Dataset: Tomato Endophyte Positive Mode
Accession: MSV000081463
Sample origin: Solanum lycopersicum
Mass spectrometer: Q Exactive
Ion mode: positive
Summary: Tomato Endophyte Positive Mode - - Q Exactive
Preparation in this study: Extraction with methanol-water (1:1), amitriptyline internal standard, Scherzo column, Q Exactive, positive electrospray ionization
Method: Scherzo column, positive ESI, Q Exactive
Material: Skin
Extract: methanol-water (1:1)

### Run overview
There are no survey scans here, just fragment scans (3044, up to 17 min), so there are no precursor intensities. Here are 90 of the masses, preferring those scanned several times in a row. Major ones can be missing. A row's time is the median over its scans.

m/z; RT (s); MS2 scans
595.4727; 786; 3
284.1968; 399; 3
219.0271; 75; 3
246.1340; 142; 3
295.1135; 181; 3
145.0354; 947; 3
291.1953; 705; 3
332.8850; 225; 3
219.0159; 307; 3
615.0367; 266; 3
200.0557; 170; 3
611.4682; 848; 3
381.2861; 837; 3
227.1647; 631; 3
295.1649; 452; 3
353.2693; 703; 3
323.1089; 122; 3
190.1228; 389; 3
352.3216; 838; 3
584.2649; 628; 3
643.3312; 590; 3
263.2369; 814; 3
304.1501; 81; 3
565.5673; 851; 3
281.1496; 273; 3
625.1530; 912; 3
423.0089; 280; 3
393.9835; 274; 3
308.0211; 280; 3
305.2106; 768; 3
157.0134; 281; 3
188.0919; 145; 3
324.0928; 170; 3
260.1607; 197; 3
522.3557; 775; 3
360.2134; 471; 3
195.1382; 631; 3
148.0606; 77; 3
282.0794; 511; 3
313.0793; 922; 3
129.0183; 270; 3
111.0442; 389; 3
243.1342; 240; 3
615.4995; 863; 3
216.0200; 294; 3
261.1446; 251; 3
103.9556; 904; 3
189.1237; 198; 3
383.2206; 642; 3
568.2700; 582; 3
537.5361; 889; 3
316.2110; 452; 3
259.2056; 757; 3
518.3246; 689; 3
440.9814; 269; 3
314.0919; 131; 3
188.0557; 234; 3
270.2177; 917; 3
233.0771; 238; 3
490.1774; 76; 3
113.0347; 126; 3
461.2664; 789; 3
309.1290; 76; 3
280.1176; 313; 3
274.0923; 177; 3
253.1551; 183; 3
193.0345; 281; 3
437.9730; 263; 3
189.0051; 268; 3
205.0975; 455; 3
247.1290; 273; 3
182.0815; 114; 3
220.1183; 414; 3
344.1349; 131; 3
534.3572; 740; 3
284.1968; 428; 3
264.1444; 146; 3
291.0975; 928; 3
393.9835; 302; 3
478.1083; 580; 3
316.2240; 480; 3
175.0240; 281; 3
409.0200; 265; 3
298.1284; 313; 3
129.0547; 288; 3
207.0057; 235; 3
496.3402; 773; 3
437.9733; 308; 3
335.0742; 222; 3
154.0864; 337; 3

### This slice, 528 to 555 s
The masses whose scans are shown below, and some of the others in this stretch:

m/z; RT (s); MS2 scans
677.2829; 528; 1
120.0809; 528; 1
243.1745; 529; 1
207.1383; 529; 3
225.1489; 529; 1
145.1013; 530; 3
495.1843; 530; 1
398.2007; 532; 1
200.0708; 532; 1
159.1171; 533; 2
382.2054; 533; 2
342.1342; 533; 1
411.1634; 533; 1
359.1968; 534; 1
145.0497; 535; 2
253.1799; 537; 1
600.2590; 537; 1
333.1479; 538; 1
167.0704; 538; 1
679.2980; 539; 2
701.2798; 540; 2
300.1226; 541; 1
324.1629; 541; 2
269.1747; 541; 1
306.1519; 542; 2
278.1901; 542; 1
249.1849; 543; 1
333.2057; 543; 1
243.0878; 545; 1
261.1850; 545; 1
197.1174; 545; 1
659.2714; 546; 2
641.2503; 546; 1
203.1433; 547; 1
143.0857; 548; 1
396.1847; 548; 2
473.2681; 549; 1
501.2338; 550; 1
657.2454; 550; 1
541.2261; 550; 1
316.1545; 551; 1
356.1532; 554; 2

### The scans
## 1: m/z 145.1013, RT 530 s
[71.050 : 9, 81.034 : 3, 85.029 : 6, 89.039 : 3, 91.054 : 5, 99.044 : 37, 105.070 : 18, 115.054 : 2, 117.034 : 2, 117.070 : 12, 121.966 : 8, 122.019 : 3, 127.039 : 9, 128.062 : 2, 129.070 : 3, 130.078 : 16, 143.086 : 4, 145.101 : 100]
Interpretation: Ion formula probably C11H13+.

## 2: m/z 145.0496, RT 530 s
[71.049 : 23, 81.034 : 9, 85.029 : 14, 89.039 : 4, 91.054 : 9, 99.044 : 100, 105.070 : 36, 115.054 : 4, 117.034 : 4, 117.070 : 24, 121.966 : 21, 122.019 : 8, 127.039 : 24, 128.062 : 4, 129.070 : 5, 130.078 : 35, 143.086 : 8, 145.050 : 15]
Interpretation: Composition C6H9O4+; not identified further. This scan alone may not settle the call.
Peaks: 145.050 = C6H9O4+ precursor; 127.039 = C6H7O3+ loss of H2O; 99.044 = C5H7O2+ loss of CH2O2; 85.029 = C4H5O2+ loss of C2H4O2; 81.034 = C5H5O+ loss of CH2O2 + H2O; 71.049 = C4H7O+ loss of C2H2O3

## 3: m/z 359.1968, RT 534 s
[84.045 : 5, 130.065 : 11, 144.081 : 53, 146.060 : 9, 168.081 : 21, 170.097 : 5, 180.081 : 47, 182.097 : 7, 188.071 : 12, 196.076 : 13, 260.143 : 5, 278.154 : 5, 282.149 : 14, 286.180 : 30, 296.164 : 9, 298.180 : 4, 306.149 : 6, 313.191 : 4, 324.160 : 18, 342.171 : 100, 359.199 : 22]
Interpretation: C20H27N2O4+; most likely C20H26N2O4 as [M+H]+. No structure assigned.
Peaks: 359.199 = C20H27N2O4+ precursor; 342.171 = C20H24NO4+ loss of NH3; 324.160 = C20H22NO3+ loss of H2O + NH3; 313.191 = C19H25N2O2+ loss of CH2O2; 306.149 = C20H20NO2+ loss of 2 H2O + NH3; 298.180 = C19H24NO2+ loss of CH3NO2; 296.164 = C19H22NO2+ loss of CH5NO2; 286.180 = C18H24NO2+ loss of C2H3NO2; 282.149 = C18H20NO2+ loss of C2H7NO2; 278.154 = C19H20NO+; 260.143 = C19H18N+; 196.076 = C13H10NO+; 188.071 = C11H10NO2+; 182.097 = C13H12N+; 180.081 = C13H10N+; 170.097 = C12H12N+; 168.081 = C12H10N+; 146.060 = C9H8NO+; 144.081 = C10H10N+; 130.065 = C9H8N+; 84.045 = C4H6NO+
Ranked candidates for C20H26N2O4 [M+H]+: O=C(O)CCCCCCCC1NC(C(=O)O)Cc2c1[nH]c1ccccc21 (in silico): 0.15; not listed: 0.85

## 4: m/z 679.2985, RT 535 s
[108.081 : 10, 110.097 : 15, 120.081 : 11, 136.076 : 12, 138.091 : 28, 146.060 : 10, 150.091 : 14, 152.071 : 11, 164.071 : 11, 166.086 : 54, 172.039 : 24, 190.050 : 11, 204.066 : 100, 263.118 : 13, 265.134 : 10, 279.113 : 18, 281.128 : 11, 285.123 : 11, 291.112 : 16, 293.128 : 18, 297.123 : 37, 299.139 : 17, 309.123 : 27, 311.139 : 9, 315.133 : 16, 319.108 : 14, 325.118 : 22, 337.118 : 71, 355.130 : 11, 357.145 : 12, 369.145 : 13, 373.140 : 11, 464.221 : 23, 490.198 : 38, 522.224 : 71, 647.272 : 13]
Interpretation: Tentatively Hv-NCC-1, COC(=O)C1C(=O)c2c([nH]c(Cc3[nH]c(C=O)c(C)c3CCO)c2C)C1c1[nH]c(CC2NC(=O)C(C(O)CO)=C2C)c(C)c1CCC(=O)O (C35H42N4O10, [M+H]+). Class: Tetrapyrroles and derivatives.
Peaks: 647.272 = C34H39N4O9+ loss of CH4O; 522.224 = C28H32N3O7+; 490.198 = C27H28N3O6+; 373.140 = C19H21N2O6+; 369.145 = C20H21N2O5+; 357.145 = C19H21N2O5+; 355.130 = C19H19N2O5+; 337.118 = C19H17N2O4+; 325.118 = C18H17N2O4+; 319.108 = C19H15N2O3+; 315.133 = C17H19N2O4+; 311.139 = C18H19N2O3+; 309.123 = C18H17N2O3+; 299.139 = C17H19N2O3+; 297.123 = C17H17N2O3+; 293.128 = C18H17N2O2+; 291.112 = C18H15N2O2+; 285.123 = C16H17N2O3+; 281.128 = C17H17N2O2+; 279.113 = C17H15N2O2+; 265.134 = C17H17N2O+; 263.118 = C17H15N2O+; 204.066 = C11H10NO3+; 190.050 = C10H8NO3+; 172.039 = C10H6NO2+; 166.086 = C9H12NO2+; 164.071 = C9H10NO2+; 152.071 = C8H10NO2+; 150.091 = C9H12NO+; 146.060 = C9H8NO+; 138.091 = C8H12NO+; 136.076 = C8H10NO+; 120.081 = C8H10N+; 110.097 = C7H12N+; 108.081 = C7H10N+
Ranked candidates for C35H42N4O10 [M+H]+: Hv-NCC-1, COC(=O)C1C(=O)c2c([nH]c(Cc3[nH]c(C=O)c(C)c3CCO)c2C)C1c1[nH]c(CC2NC(=O)C(C(O)CO)=C2C)c(C)c1CCC(=O)O: 0.57; not listed: 0.43

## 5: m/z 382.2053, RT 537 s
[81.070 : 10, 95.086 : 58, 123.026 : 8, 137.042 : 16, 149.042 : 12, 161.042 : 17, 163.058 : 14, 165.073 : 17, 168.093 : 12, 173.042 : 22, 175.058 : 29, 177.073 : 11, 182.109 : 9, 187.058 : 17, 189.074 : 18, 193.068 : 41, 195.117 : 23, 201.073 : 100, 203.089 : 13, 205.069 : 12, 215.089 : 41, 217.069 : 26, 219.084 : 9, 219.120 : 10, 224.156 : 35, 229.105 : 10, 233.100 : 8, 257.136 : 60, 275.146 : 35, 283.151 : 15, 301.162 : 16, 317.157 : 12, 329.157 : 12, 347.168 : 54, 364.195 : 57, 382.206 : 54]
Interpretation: Ion formula probably C20H32NO4S+.
Peaks: 382.206 = C20H32NO4S+ precursor; 364.195 = C20H30NO3S+ loss of H2O; 347.168 = C20H27O3S+ loss of H2O + NH3; 329.157 = C20H25O2S+ loss of 2 H2O + NH3; 317.157 = C19H25O2S+; 301.162 = C19H25OS+; 283.151 = C19H23S+; 275.146 = C17H23OS+; 257.136 = C17H21S+; 233.100 = C14H17OS+; 224.156 = C17H20+•; 219.120 = C14H19S+; 219.084 = C13H15OS+; 205.069 = C12H13OS+; 203.089 = C13H15S+; 201.073 = C13H13S+; 195.117 = C15H15+; 193.068 = C11H13OS+; 189.074 = C12H13S+; 187.058 = C12H11S+; 177.073 = C11H13S+; 175.058 = C11H11S+; 173.042 = C11H9S+; 168.093 = C13H12+•; 165.073 = C10H13S+; 163.058 = C10H11S+; 161.042 = C10H9S+; 149.042 = C9H9S+; 137.042 = C8H9S+; 123.026 = C7H7S+; 95.086 = C7H11+; 81.070 = C6H9+

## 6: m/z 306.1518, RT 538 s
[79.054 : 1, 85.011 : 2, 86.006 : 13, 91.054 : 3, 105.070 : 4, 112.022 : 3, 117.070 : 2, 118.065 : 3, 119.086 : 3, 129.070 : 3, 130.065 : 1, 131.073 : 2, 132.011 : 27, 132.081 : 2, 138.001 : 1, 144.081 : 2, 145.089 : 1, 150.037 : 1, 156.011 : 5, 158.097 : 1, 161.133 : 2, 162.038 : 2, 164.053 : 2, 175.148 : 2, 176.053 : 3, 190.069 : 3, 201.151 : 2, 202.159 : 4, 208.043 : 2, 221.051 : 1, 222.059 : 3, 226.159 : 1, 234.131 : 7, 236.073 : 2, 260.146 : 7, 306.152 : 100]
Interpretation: Ion formula probably C17H24NO2S+. Another ion of the same compound would help confirm this.
Peaks: 306.152 = C17H24NO2S+ precursor; 260.146 = C16H22NS+ loss of CH2O2; 236.073 = C12H14NO2S+ loss of C5H10; 234.131 = C14H20NS+ loss of C3H4O2; 226.159 = C16H20N+ loss of CH4O2S; 222.059 = C11H12NO2S+ loss of C6H12; 208.043 = C10H10NO2S+ loss of C7H14; 202.159 = C14H20N+; 190.069 = C11H12NS+; 176.053 = C10H10NS+; 175.148 = C13H19+; 164.053 = C9H10NS+; 162.038 = C9H8NS+; 161.133 = C12H17+; 158.097 = C11H12N+; 156.011 = C6H6NO2S+; 150.037 = C8H8NS+; 144.081 = C10H10N+; 138.001 = C6H4NOS+; 132.081 = C9H10N+; 132.011 = C4H6NO2S+; 130.065 = C9H8N+; 129.070 = C10H9+; 119.086 = C9H11+; 118.065 = C8H8N+; 117.070 = C9H9+; 112.022 = C5H6NS+; 105.070 = C8H9+; 91.054 = C7H7+; 86.006 = C3H4NS+; 85.011 = C4H5S+; 79.054 = C6H7+

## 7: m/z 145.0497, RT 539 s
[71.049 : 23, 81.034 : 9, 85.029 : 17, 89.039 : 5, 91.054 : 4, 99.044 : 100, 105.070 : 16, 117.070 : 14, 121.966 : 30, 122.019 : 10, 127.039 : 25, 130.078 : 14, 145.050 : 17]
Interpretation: Composition C6H9O4+; not identified further. This scan alone may not settle the call.
Peaks: 145.050 = C6H9O4+ precursor; 127.039 = C6H7O3+ loss of H2O; 99.044 = C5H7O2+ loss of CH2O2; 85.029 = C4H5O2+ loss of C2H4O2; 81.034 = C5H5O+ loss of CH2O2 + H2O; 71.049 = C4H7O+ loss of C2H2O3

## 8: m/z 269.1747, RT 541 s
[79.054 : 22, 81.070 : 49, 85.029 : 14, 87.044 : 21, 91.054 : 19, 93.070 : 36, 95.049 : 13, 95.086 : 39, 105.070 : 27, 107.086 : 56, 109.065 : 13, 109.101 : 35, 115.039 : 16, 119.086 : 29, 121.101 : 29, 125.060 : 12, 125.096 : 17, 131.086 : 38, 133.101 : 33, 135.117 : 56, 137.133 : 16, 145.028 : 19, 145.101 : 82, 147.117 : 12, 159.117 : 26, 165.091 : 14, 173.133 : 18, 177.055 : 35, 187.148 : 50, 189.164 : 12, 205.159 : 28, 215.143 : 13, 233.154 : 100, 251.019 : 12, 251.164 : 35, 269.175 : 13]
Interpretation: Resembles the [M+H-H2O]+ spectrum of FA 18:2;O3 (m/z 311.2217); the precursor differs by -C3H6. Ion formula C15H25O4+. Treat the relationship as a lead only.
Peaks: 269.175 = C15H25O4+ precursor; 251.164 = C15H23O3+ loss of H2O; 233.154 = C15H21O2+ loss of 2 H2O; 215.143 = C15H19O+ loss of 3 H2O; 187.148 = C14H19+; 173.133 = C13H17+; 159.117 = C12H15+; 147.117 = C11H15+; 145.101 = C11H13+; 135.117 = C10H15+; 133.101 = C10H13+; 131.086 = C10H11+; 125.096 = C8H13O+; 121.101 = C9H13+; 119.086 = C9H11+; 109.101 = C8H13+; 109.065 = C7H9O+; 107.086 = C8H11+; 105.070 = C8H9+; 95.086 = C7H11+; 95.049 = C6H7O+; 93.070 = C7H9+; 91.054 = C7H7+; 81.070 = C6H9+; 79.054 = C6H7+

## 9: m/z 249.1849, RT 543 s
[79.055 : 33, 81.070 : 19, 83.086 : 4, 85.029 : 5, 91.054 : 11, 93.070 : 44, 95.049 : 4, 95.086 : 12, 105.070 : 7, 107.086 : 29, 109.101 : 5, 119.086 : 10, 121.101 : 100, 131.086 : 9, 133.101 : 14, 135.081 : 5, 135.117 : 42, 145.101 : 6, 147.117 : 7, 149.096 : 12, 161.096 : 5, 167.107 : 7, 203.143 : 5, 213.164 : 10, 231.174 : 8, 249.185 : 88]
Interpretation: Composition C16H25O2+; not identified further.
Peaks: 249.185 = C16H25O2+ precursor; 231.174 = C16H23O+ loss of H2O; 213.164 = C16H21+ loss of 2 H2O; 203.143 = C14H19O+ loss of C2H6O; 167.107 = C10H15O2+ loss of C6H10; 161.096 = C11H13O+ loss of C5H12O; 149.096 = C10H13O+; 147.117 = C11H15+; 145.101 = C11H13+; 135.117 = C10H15+; 135.081 = C9H11O+; 133.101 = C10H13+; 131.086 = C10H11+; 121.101 = C9H13+; 119.086 = C9H11+; 109.101 = C8H13+; 107.086 = C8H11+; 105.070 = C8H9+; 95.086 = C7H11+; 95.049 = C6H7O+; 93.070 = C7H9+; 91.054 = C7H7+; 85.029 = C4H5O2+; 83.086 = C6H11+; 81.070 = C6H9+; 79.055 = C6H7+

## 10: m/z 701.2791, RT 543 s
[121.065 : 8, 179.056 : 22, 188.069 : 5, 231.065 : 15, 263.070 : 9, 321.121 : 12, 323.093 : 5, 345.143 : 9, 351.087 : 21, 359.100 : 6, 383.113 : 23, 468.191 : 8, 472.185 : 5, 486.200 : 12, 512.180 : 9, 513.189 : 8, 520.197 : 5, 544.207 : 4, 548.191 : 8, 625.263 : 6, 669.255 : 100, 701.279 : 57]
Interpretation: Appears at about the same time as scan 4, and the two masses fit one molecule, C35H42N4O10, as [M+H]+ there and [M+Na]+ here. The ion is then C35H42N4NaO10+.
Peaks: 701.279 = C35H42N4NaO10+ precursor; 669.255 = C34H38N4NaO9+ loss of CH4O; 625.263 = C33H38N4NaO7+ loss of C2H4O3; 512.180 = C27H27N3NaO6+; 486.200 = C26H29N3NaO5+; 472.185 = C25H27N3NaO5+; 263.070 = C17H11O3+; 188.069 = C9H11NNaO2+; 179.056 = C6H11O6+; 121.065 = C8H9O+
Ranked candidates for C35H42N4O10 [M+Na]+: Hv-NCC-1, COC(=O)C1C(=O)c2c([nH]c(Cc3[nH]c(C=O)c(C)c3CCO)c2C)C1c1[nH]c(CC2NC(=O)C(C(O)CO)=C2C)c(C)c1CCC(=O)O: 0.40; not listed: 0.60

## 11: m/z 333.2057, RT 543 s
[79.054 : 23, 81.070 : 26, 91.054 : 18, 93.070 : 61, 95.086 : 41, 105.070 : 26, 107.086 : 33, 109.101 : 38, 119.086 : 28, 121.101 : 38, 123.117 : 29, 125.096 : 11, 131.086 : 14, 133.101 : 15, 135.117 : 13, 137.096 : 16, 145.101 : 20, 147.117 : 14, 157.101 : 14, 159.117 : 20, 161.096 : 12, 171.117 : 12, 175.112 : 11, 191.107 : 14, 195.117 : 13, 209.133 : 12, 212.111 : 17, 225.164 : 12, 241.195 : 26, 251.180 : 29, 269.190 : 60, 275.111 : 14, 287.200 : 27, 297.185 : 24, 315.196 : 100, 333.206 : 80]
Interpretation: C20H29O4+; most likely C20H28O4 as [M+H]+. No structure assigned.
Peaks: 333.206 = C20H29O4+ precursor; 315.196 = C20H27O3+ loss of H2O; 297.185 = C20H25O2+ loss of 2 H2O; 287.200 = C19H27O2+ loss of CH2O2; 269.190 = C19H25O+ loss of CH2O2 + H2O; 251.180 = C19H23+; 241.195 = C18H25+ loss of C2H4O4; 225.164 = C17H21+; 191.107 = C12H15O2+; 175.112 = C12H15O+; 171.117 = C13H15+; 161.096 = C11H13O+; 159.117 = C12H15+; 157.101 = C12H13+; 147.117 = C11H15+; 145.101 = C11H13+; 137.096 = C9H13O+; 135.117 = C10H15+; 133.101 = C10H13+; 131.086 = C10H11+; 125.096 = C8H13O+; 123.117 = C9H15+; 121.101 = C9H13+; 119.086 = C9H11+; 109.101 = C8H13+; 107.086 = C8H11+; 105.070 = C8H9+; 95.086 = C7H11+; 93.070 = C7H9+; 91.054 = C7H7+; 81.070 = C6H9+; 79.054 = C6H7+
Ranked candidates for C20H28O4 [M+H]+: CC(C)(O)c1ccc2c(c1)C(O)CC1C(C)(C(=O)O)CCCC21C: 0.07; CC12CCC3C4(C)CCCC5(C)C(=O)OC(C54)C(O)C3(CC1=O)C2: 0.04; C=C1C(=O)C23CCC4C(C)(C(=O)O)CCCC4(C)C2C(O)CC1C3: 0.03; 7beta,12alpha-Dihydroxykaurenolide, C=C1CC23CC1C(O)CC2C1(C)CCCC2(C)C(=O)OC(C21)C3O: 0.03; not listed: 0.83

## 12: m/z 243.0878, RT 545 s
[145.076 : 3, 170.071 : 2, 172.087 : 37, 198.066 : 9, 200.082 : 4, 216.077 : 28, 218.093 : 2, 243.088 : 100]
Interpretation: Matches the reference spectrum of lumichrome. Formula C12H10N4O2, ion [M+H]+, structure n1c2cc(C)c(C)cc2nc2c(O)nc(O)nc12.
Peaks: 243.088 = C12H11N4O2+ precursor; 216.077 = C11H10N3O2+ loss of HCN; 200.082 = C11H10N3O+ loss of HNCO; 198.066 = C11H8N3O+ loss of CH3NO; 172.087 = C10H10N3+ loss of C2HNO2; 170.071 = C10H8N3+ loss of C2H3NO2; 145.076 = C9H9N2+ loss of C3H2N2O2

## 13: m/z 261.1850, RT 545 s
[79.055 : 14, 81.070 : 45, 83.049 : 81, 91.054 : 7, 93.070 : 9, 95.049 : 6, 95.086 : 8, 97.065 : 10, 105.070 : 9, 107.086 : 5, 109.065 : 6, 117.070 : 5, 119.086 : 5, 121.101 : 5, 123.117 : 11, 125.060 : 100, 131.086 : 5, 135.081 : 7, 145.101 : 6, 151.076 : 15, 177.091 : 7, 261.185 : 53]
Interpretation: Composition C17H25O2+; not identified further.
Peaks: 261.185 = C17H25O2+ precursor; 177.091 = C11H13O2+ loss of C6H12; 151.076 = C9H11O2+; 145.101 = C11H13+; 135.081 = C9H11O+; 131.086 = C10H11+; 125.060 = C7H9O2+; 123.117 = C9H15+; 121.101 = C9H13+; 119.086 = C9H11+; 117.070 = C9H9+; 109.065 = C7H9O+; 107.086 = C8H11+; 105.070 = C8H9+; 97.065 = C6H9O+; 95.086 = C7H11+; 95.049 = C6H7O+; 93.070 = C7H9+; 91.054 = C7H7+; 83.049 = C5H7O+; 81.070 = C6H9+; 79.055 = C6H7+
Ranked candidates for C17H24O2 [M+H]+: CC12CCC3C(C1CC1=C(CCCC1=O)O2)C3(C)C: 0.08; CC1(C)C2CCC3(CCC4=C(CCCC4=O)O3)C1C2: 0.05; CC(C)C12CCC3(CCC4=C(CCCC4=O)O3)C1C2: 0.04; not listed: 0.83

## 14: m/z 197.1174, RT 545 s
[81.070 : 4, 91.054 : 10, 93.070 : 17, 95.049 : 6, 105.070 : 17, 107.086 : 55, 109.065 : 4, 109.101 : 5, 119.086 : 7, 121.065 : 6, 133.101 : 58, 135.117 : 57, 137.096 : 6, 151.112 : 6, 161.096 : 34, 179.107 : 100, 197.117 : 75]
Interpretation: Neutral formula C11H16O3 ([M+H]+); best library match Loliolide, SMILES C12(C)CC(O)CC(C)(C)C1=CC(=O)O2. (Organoheterocyclic compounds / Benzofurans).
Peaks: 197.117 = C11H17O3+ precursor; 179.107 = C11H15O2+ loss of H2O; 161.096 = C11H13O+ loss of 2 H2O; 151.112 = C10H15O+ loss of CH2O2; 137.096 = C9H13O+ loss of C2H4O2; 135.117 = C10H15+ loss of CH2O3; 133.101 = C10H13+ loss of CH2O2 + H2O; 121.065 = C8H9O+ loss of C3H8O2; 119.086 = C9H11+ loss of C2H6O3; 109.101 = C8H13+ loss of C3H4O3; 109.065 = C7H9O+ loss of C4H8O2; 107.086 = C8H11+ loss of C3H6O3; 105.070 = C8H9+ loss of C3H8O3; 95.049 = C6H7O+; 93.070 = C7H9+; 91.054 = C7H7+; 81.070 = C6H9+

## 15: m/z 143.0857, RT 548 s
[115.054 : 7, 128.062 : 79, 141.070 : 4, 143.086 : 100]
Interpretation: Composition C11H11+; not identified further.
Peaks: 143.086 = C11H11+ precursor; 128.062 = C10H8+•; 115.054 = C9H7+ loss of C2H4

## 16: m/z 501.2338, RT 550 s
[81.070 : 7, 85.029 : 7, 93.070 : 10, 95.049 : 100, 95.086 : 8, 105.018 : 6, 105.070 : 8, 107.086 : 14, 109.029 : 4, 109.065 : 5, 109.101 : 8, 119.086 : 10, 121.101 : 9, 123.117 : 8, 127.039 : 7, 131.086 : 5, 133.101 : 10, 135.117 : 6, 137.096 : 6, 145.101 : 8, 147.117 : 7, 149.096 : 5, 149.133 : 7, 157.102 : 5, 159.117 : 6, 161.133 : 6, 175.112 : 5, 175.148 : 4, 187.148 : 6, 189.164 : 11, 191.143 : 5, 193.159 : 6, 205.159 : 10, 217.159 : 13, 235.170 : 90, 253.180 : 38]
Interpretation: C24H37O11+; most likely C24H36O11 as [M+H]+. No structure assigned.
Peaks: 253.180 = C15H25O3+; 235.170 = C15H23O2+; 217.159 = C15H21O+; 205.159 = C14H21O+; 193.159 = C13H21O+; 191.143 = C13H19O+; 189.164 = C14H21+; 187.148 = C14H19+; 175.148 = C13H19+; 175.112 = C12H15O+; 161.133 = C12H17+; 159.117 = C12H15+; 157.102 = C12H13+; 149.133 = C11H17+; 149.096 = C10H13O+; 147.117 = C11H15+; 145.101 = C11H13+; 137.096 = C9H13O+; 135.117 = C10H15+; 133.101 = C10H13+; 131.086 = C10H11+; 127.039 = C6H7O3+; 123.117 = C9H15+; 121.101 = C9H13+; 119.086 = C9H11+; 109.101 = C8H13+; 109.065 = C7H9O+; 109.029 = C6H5O2+; 107.086 = C8H11+; 105.070 = C8H9+; 105.018 = C3H5O4+; 95.086 = C7H11+; 95.049 = C6H7O+; 93.070 = C7H9+; 85.029 = C4H5O2+; 81.070 = C6H9+

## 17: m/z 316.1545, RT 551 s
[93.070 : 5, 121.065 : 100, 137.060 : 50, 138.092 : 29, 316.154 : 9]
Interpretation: C18H22NO4+; most likely C18H21NO4 as [M+H]+. No structure assigned. Class: Phenols.
Peaks: 316.154 = C18H22NO4+ precursor; 138.092 = C8H12NO+; 137.060 = C8H9O2+; 121.065 = C8H9O+; 93.070 = C7H9+
Ranked candidates for C18H21NO4 [M+H]+: n-dihydroferuloyltyramine, COc1cc(CCC(=O)NCCc2ccc(O)cc2)ccc1O: 0.46; not listed: 0.54

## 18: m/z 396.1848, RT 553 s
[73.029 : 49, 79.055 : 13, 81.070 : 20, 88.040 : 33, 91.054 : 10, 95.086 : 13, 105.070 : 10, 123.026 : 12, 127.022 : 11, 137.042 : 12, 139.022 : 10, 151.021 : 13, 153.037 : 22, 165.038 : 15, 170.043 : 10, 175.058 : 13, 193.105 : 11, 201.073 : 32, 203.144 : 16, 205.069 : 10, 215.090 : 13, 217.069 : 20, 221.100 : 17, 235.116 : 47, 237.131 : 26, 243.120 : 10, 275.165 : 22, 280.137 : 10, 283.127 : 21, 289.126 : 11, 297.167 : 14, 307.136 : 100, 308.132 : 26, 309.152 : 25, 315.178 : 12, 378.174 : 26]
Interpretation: Neutral losses: H2O to 378.174, C8H13NO5 to 193.105. Tentative formulas, best first: C20H30NO5S+, score 0.89. The first would be C20H29NO5S as [M+H]+. Under C20H30NO5S+: fragments: 378.174 C20H28NO4S+, 309.152 C17H25O3S+, 308.132 C16H22NO3S+, 307.136 C17H23O3S+, 289.126 C17H21O2S+, 280.137 C15H22NO2S+, 275.165 C17H23O3+, 243.120 C16H19S+, 237.131 C14H21OS+, 235.116 C14H19OS+, 221.100 C13H17OS+, 217.069 C13H13OS+, 215.090 C14H15S+, 205.069 C12H13OS+, 203.144 C14H19O+, 201.073 C13H13S+, 193.105 C12H17S+, 175.058 C11H11S+, 165.038 C9H9OS+, 153.037 C8H9OS+, 151.021 C8H7OS+, 139.022 C7H7OS+, 137.042 C8H9S+, 127.022 C6H7OS+, 123.026 C7H7S+, 105.070 C8H9+, 95.086 C7H11+, 91.054 C7H7+, 88.040 C3H6NO2+, 81.070 C6H9+, 79.055 C6H7+, 73.029 C3H5O2+.

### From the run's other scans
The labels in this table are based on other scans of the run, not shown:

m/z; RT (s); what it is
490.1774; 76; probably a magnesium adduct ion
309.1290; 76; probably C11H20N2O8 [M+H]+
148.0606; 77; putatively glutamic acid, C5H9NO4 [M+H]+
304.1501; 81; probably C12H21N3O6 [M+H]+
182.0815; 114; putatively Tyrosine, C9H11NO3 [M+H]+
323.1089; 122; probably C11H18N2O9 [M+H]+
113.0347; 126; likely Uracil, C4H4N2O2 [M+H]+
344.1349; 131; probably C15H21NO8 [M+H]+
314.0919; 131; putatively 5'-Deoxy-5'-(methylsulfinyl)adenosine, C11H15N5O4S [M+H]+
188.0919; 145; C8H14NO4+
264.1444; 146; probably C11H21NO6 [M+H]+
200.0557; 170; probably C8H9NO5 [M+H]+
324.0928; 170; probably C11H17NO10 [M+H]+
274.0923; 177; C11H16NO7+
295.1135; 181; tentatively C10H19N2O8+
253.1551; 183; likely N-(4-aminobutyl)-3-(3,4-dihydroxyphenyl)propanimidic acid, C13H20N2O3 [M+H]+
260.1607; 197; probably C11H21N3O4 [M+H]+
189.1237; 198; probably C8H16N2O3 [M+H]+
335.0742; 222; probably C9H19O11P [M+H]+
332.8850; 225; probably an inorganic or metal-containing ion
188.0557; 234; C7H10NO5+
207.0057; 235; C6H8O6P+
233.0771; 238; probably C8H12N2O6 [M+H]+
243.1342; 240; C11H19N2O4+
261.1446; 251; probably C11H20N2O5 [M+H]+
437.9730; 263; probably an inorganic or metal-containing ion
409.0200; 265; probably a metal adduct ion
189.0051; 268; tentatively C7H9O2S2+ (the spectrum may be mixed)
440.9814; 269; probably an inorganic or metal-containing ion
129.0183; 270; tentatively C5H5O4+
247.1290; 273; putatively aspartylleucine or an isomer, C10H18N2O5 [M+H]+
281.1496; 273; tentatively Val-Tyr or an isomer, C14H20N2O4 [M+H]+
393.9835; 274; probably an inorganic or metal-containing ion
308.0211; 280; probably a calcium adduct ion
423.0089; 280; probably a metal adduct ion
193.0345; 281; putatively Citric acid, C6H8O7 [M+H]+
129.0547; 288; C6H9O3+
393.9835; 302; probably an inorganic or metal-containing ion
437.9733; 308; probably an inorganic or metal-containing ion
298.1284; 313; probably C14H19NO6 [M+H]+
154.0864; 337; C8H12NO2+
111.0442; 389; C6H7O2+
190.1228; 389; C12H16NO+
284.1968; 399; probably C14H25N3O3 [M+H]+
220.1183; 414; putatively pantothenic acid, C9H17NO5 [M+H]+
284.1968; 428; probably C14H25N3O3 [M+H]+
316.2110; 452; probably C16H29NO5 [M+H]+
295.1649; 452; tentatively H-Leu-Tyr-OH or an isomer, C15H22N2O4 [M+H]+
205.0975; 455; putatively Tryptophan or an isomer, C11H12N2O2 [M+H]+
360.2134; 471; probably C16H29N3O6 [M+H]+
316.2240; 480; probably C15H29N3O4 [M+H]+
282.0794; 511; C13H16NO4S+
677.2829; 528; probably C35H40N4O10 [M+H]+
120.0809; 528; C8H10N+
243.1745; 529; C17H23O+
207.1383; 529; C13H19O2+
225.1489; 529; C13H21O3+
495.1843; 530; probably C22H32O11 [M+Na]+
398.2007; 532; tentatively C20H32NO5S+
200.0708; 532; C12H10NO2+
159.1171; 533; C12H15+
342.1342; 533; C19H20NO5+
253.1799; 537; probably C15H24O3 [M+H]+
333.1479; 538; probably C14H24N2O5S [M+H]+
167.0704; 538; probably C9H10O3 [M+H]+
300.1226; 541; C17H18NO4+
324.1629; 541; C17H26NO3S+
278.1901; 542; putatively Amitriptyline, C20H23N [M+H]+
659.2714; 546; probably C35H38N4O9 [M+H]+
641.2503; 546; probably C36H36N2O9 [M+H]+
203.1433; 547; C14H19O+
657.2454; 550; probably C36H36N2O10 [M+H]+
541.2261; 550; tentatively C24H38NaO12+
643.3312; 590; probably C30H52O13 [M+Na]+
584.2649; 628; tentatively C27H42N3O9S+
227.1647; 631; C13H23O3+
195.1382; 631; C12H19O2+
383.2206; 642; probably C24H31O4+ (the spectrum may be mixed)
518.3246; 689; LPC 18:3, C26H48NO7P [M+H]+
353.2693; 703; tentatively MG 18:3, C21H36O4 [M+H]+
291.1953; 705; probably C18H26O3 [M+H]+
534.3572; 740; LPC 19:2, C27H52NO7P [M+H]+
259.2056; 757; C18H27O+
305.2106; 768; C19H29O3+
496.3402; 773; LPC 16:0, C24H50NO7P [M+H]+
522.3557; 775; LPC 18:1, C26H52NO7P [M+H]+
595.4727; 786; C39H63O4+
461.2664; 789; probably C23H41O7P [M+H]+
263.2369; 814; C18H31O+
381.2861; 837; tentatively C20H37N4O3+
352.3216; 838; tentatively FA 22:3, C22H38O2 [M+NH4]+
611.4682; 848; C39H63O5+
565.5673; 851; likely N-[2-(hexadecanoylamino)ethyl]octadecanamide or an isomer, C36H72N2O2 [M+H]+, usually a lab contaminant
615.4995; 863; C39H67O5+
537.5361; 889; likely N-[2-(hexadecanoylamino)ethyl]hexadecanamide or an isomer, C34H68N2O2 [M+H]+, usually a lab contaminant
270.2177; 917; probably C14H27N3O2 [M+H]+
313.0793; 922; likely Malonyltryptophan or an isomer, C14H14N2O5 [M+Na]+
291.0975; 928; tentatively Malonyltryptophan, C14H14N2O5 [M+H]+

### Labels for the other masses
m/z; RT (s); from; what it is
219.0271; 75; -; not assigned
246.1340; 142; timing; probably [M+H-H2O]+ of the molecule that gives 264.1444 (C11H21NO6)
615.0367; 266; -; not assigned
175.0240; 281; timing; probably [M+H-H2O]+ of the molecule that gives 193.0345 (putatively Citric acid)
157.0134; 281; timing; probably [M+H-2H2O]+ of the molecule that gives 193.0345 (putatively Citric acid)
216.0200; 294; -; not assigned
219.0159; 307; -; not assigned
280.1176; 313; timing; probably [M+H-H2O]+ of the molecule that gives 298.1284 (C14H19NO6)
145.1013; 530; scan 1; tentatively C11H13+
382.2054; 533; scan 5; tentatively C20H32NO4S+
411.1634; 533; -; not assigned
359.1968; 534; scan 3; probably C20H26N2O4 [M+H]+
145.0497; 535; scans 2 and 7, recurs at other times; probably C6H9O4+ (perhaps background, or a peak's tail)
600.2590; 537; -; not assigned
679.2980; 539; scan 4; tentatively Hv-NCC-1, C35H42N4O10 [M+H]+
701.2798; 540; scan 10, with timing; probably [M+Na]+ of the molecule that gives 679.2980 (tentatively Hv-NCC-1)
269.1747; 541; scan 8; C15H25O4+
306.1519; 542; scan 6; tentatively C17H24NO2S+
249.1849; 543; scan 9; C16H25O2+
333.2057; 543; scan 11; probably C20H28O4 [M+H]+
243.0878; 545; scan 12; putatively lumichrome, C12H10N4O2 [M+H]+
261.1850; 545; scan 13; C17H25O2+
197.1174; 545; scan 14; putatively Loliolide, C11H16O3 [M+H]+
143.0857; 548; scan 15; C11H11+
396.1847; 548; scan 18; not assigned
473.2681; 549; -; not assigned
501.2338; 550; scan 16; probably C24H36O11 [M+H]+
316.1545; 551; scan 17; probably C18H21NO4 [M+H]+
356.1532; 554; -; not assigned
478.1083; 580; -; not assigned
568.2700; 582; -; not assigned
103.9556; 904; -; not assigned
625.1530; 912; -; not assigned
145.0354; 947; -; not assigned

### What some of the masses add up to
- At 146 s, 2 masses probably come from one molecule, C11H21NO6: 264.1444 [M+H]+ and 246.1340 [M+H-H2O]+.
- At 281 s, 3 masses probably come from one molecule, putatively Citric acid (C6H8O7): 193.0345 [M+H]+, 175.0240 [M+H-H2O]+ and 157.0134 [M+H-2H2O]+.
- At 313 s, 2 masses probably come from one molecule, C14H19NO6: 298.1284 [M+H]+ and 280.1176 [M+H-H2O]+.
- At 539 s, 2 masses probably come from one molecule, tentatively Hv-NCC-1 (C35H42N4O10): 679.2980 [M+H]+ and 701.2798 [M+Na]+.